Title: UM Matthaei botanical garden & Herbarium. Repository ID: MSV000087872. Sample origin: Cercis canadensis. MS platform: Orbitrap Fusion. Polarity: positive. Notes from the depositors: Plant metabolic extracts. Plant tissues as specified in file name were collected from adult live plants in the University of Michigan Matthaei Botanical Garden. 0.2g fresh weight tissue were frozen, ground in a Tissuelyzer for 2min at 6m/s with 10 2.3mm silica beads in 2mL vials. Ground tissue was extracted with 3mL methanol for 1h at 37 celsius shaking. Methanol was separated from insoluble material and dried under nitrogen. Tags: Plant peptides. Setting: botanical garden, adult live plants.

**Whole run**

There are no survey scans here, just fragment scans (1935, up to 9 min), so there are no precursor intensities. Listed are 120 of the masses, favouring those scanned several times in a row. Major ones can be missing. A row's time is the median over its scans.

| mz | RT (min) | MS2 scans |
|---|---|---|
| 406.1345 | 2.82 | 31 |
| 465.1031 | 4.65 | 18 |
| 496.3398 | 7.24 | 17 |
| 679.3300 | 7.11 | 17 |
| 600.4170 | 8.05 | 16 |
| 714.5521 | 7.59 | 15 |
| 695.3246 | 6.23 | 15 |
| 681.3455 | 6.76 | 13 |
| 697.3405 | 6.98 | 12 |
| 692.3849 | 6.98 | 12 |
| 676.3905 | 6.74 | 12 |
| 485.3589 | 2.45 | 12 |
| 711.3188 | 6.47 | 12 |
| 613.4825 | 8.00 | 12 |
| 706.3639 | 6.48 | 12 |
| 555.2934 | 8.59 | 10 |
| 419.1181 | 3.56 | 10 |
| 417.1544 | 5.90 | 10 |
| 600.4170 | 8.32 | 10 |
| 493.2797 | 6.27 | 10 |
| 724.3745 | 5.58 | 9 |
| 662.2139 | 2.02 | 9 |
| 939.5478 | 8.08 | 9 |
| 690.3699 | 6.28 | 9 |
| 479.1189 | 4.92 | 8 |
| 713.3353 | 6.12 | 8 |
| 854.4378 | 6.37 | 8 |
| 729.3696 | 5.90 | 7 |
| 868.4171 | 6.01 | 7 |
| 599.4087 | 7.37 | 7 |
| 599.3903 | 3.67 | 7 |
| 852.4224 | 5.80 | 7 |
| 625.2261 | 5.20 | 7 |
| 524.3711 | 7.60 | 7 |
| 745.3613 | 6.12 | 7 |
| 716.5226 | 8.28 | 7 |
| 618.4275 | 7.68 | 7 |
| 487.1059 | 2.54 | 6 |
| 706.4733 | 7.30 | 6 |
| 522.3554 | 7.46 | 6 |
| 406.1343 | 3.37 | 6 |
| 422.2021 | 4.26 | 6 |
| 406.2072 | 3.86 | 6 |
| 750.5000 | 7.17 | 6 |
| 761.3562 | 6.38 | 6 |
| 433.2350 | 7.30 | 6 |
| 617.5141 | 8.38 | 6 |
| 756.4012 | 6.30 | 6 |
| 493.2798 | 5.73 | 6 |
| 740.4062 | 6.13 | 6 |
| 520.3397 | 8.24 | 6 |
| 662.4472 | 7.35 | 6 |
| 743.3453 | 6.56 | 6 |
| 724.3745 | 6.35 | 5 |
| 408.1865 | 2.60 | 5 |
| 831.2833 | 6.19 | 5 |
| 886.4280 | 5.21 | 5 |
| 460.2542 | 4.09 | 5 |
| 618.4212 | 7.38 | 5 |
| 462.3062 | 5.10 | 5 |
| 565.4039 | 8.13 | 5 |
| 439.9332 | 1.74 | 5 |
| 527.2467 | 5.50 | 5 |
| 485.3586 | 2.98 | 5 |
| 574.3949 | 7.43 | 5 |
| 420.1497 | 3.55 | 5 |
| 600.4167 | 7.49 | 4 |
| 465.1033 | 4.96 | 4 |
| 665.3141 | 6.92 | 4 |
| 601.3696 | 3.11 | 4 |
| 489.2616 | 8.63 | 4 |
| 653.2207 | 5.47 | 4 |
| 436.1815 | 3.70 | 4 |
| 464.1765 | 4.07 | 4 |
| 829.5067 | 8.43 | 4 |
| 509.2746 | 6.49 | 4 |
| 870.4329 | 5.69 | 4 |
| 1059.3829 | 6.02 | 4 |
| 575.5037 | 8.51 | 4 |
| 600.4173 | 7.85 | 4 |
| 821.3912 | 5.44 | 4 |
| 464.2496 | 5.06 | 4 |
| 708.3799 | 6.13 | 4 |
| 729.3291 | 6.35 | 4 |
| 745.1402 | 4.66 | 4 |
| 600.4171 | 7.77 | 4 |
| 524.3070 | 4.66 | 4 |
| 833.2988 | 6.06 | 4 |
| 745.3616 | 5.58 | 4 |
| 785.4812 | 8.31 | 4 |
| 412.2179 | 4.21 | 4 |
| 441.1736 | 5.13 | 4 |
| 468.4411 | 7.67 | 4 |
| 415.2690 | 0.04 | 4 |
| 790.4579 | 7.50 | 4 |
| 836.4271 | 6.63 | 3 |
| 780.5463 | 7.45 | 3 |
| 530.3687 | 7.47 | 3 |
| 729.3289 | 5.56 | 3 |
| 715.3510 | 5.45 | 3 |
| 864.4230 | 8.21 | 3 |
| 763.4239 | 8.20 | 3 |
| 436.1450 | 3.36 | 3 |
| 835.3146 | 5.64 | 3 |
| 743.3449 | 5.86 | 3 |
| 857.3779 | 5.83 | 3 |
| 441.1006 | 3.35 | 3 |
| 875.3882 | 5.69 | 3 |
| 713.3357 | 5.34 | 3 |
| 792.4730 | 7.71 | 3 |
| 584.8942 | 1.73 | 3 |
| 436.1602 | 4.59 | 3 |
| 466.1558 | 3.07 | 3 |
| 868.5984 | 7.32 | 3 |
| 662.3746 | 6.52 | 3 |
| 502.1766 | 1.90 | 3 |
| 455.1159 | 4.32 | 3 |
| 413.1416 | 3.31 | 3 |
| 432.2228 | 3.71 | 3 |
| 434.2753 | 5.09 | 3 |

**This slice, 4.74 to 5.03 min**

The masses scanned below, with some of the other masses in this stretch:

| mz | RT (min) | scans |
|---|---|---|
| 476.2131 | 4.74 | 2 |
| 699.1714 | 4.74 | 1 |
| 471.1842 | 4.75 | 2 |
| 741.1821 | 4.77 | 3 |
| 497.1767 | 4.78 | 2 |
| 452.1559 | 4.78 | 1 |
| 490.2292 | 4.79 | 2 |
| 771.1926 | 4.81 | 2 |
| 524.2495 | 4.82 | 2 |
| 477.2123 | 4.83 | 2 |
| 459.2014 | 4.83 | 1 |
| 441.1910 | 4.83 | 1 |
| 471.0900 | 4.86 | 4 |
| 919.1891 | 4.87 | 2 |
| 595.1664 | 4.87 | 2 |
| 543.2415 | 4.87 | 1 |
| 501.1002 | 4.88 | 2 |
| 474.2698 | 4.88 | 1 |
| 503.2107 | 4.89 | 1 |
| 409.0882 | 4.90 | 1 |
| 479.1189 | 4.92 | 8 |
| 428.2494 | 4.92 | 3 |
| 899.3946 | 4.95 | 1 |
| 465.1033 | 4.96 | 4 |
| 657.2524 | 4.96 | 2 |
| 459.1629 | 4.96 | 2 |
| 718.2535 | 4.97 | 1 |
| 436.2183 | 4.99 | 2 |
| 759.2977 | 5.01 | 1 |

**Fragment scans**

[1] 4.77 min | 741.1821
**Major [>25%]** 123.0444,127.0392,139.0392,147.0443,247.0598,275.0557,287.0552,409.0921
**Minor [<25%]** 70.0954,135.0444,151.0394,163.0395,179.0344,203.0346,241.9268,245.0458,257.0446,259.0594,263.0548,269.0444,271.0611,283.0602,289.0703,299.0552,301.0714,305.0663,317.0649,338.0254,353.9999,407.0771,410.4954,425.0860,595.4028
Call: Fragment formulas: 287.0552 C15H11O6+, 139.0392 C7H7O3+, 127.0392 C6H7O3+. Likely formula C39H32O15 ([M+H]+, ion C39H33O15+). Class: Flavonoids.
Ranked candidates for C39H32O15 [M+H]+:
cinchonain IIa, O=C1CC(c2ccc(O)c(O)c2)c2c(cc(O)c3c2OC(c2ccc(O)c(O)c2)C(O)C3c2c(O)cc(O)c3c2OC(c2ccc(O)c(O)c2)C(O)C3)O1: 0.12
something else: 0.88

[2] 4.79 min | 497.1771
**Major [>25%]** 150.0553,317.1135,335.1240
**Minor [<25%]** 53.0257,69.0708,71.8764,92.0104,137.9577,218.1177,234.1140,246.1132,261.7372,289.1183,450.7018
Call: Fragment formulas: 317.1135 C16H17N2O5+, 246.1132 C14H16NO3+, 218.1177 C13H16NO2+, 150.0553 C8H8NO2+. Likely formula C22H28N2O11 ([M+H]+, ion C22H29N2O11+).

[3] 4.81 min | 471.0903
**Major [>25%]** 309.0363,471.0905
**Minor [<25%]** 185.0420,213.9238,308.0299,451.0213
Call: The ion is C21H20NaO11+. A better scan would help confirm this.

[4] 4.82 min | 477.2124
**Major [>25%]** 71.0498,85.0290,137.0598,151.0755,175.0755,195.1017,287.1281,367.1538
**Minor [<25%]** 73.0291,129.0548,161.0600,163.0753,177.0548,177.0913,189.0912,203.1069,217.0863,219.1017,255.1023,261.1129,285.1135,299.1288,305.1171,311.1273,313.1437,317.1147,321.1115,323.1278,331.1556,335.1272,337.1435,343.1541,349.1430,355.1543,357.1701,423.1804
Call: Fragments: 137.0598 C8H9O2+, 85.0290 C4H5O2+. Likely formula C25H32O9 ([M+H]+, ion C25H33O9+).

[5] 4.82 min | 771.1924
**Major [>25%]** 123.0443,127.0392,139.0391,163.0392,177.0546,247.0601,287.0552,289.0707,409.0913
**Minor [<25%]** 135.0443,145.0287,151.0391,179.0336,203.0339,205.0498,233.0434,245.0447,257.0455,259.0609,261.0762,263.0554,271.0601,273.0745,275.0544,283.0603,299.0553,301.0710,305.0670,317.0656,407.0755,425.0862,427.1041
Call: Assigned product ions: 177.0546 C10H9O3+, 139.0391 C7H7O3+, 127.0392 C6H7O3+. Likely formula C40H34O16 ([M+H]+, ion C40H35O16+). Class: Flavonoids.

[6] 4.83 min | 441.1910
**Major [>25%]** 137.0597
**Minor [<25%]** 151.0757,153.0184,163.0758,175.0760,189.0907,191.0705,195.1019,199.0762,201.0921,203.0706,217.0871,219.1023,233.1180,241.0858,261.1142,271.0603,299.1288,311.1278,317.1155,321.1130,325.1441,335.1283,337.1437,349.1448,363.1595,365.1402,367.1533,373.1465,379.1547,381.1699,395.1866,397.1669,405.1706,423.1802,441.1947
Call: Elutes with scan 4, and the two masses fit one molecule, C25H32O9, as [M+H]+ there and [M+H-2H2O]+ here. The ion is then C25H29O7+.

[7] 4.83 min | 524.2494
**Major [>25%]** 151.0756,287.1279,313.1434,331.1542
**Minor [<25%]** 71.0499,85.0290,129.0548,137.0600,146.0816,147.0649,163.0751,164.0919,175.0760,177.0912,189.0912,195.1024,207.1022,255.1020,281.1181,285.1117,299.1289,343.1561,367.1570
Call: Fragments: 331.1542 C19H23O5+, 287.1279 C17H19O4+, 151.0756 C9H11O2+, 85.0290 C4H5O2+. Likely Icariside E4, COc1cc(C2Oc3c(OC)cc(CCCO)cc3C2CO)ccc1OC1OC(C)C(O)C(O)C1O or a close isomer (C26H34O10, [M+NH4]+). Class: 2-arylbenzofuran flavonoids.

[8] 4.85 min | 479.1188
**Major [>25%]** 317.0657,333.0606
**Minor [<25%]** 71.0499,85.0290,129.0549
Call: Peaks explained: 129.0549 C6H9O3+, 85.0290 C4H5O2+, 71.0499 C4H7O+. The ion is C22H23O12+.

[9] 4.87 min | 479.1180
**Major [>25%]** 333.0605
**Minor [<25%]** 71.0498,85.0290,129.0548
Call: Fragment formulas: 129.0548 C6H9O3+, 85.0290 C4H5O2+, 71.0498 C4H7O+. The ion is C22H23O12+.

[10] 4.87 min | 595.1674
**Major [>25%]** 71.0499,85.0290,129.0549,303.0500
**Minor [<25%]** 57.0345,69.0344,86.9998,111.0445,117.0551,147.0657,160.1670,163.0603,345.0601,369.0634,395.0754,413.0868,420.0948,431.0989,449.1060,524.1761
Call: Assigned product ions: 129.0549 C6H9O3+, 117.0551 C5H9O3+, 85.0290 C4H5O2+, 71.0499 C4H7O+. The ion is C27H31O15+. Class: Flavonoids.

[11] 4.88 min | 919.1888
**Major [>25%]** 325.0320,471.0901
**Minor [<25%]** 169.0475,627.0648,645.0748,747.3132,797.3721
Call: Peaks explained: 627.0648 C28H19O17+, 471.0901 C21H20NaO11+, 169.0475 C6H10NaO4+. The ion is C42H40NaO22+. Class: Flavonoids.

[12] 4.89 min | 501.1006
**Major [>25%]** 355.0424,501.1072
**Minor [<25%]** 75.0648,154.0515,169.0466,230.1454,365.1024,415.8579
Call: The ion is C22H22NaO12+. A better scan would help confirm this.

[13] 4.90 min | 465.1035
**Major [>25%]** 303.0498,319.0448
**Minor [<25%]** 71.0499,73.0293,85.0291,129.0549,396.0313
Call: Peaks explained: 85.0291 C4H5O2+, 71.0499 C4H7O+. The ion is C21H21O12+.

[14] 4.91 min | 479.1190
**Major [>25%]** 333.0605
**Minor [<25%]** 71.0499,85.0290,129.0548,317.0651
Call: Peaks explained: 129.0548 C6H9O3+, 85.0290 C4H5O2+, 71.0499 C4H7O+. The ion is C22H23O12+.

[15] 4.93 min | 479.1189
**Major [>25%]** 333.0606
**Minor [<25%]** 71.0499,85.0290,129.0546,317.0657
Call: The ion is C22H23O12+.

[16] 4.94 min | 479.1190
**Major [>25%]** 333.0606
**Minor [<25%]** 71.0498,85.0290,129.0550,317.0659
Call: Assigned product ions: 85.0290 C4H5O2+, 71.0498 C4H7O+. The ion is C22H23O12+.

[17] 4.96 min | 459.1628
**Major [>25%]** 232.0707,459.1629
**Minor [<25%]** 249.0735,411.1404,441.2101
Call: Likely formula C22H28O9 ([M+Na]+, ion C22H28NaO9+).
Ranked candidates for C22H28O9 [M+Na]+:
COc1cc(C(O)C(CO)Oc2c(OC)cc(C=CCO)cc2OC)cc(OC)c1O: 0.49
something else: 0.51

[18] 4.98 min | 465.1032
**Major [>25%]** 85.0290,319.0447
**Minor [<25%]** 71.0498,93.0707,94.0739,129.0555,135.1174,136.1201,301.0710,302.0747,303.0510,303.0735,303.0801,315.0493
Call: Fragment formulas: 303.0510 C15H11O7+, 85.0290 C4H5O2+, 71.0498 C4H7O+. The ion is C21H21O12+.

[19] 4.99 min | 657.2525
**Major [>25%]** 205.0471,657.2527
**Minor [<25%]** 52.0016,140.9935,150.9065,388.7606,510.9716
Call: Best ion formula, uncertain: C32H42NaO13+. A better scan would help confirm this.
Ranked candidates for C32H42O13 [M+Na]+:
CC(=O)OC1CC(C)(O)C23CC(C(OC(=O)C(C)(C)O)C(OC(C)=O)C2(COC(=O)c2ccccc2)C1OC(C)=O)C(C)(C)O3: 0.29
COC(=O)C1C(OC(C)=O)CC(C)(O)C23CC(C(OC(=O)C(C)(C)O)C(OC(C)=O)C12COC(=O)c1ccccc1)C(C)(C)O3: 0.04
something else: 0.67

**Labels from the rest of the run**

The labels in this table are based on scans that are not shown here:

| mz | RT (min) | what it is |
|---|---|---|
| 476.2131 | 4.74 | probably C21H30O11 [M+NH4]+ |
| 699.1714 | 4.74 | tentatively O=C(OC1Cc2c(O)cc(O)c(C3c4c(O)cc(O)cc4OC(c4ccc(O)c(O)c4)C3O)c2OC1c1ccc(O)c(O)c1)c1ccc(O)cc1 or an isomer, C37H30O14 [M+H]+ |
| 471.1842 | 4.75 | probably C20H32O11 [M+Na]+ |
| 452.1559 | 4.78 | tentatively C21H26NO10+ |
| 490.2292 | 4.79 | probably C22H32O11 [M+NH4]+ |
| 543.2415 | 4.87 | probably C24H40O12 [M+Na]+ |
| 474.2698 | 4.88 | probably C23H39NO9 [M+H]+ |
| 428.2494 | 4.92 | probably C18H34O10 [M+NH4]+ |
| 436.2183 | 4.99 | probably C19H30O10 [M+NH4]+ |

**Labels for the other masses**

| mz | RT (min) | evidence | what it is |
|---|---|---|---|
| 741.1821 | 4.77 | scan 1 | probably C39H32O15 [M+H]+ |
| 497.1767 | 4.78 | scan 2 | probably C22H28N2O11 [M+H]+ |
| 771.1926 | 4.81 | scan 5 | probably C40H34O16 [M+H]+ |
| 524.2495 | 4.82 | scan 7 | likely Icariside E4 or an isomer, C26H34O10 [M+NH4]+ |
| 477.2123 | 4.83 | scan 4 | probably C25H32O9 [M+H]+ |
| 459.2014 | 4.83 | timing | probably [M+H-H2O]+ of the molecule that gives 477.2123 (C25H32O9) |
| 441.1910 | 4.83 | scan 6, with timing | probably [M+H-2H2O]+ of the molecule that gives 477.2123 (C25H32O9) |
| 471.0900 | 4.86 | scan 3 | probably C21H20NaO11+ |
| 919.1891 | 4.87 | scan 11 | C42H40NaO22+ |
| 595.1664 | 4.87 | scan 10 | C27H31O15+ |
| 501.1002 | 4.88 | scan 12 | probably C22H22NaO12+ |
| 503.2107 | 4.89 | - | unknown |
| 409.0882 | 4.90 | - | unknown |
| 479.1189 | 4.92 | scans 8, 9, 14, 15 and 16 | probably C22H23O12+ |
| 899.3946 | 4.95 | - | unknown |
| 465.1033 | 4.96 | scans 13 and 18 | probably C21H21O12+ |
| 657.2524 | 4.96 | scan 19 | tentatively C32H42NaO13+ |
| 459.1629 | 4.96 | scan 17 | probably C22H28O9 [M+Na]+ |
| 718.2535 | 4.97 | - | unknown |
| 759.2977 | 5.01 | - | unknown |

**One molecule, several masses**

- At 4.83 min, 3 masses probably come from one molecule, C25H32O9: 477.2123 [M+H]+, 459.2014 [M+H-H2O]+ and 441.1910 [M+H-2H2O]+.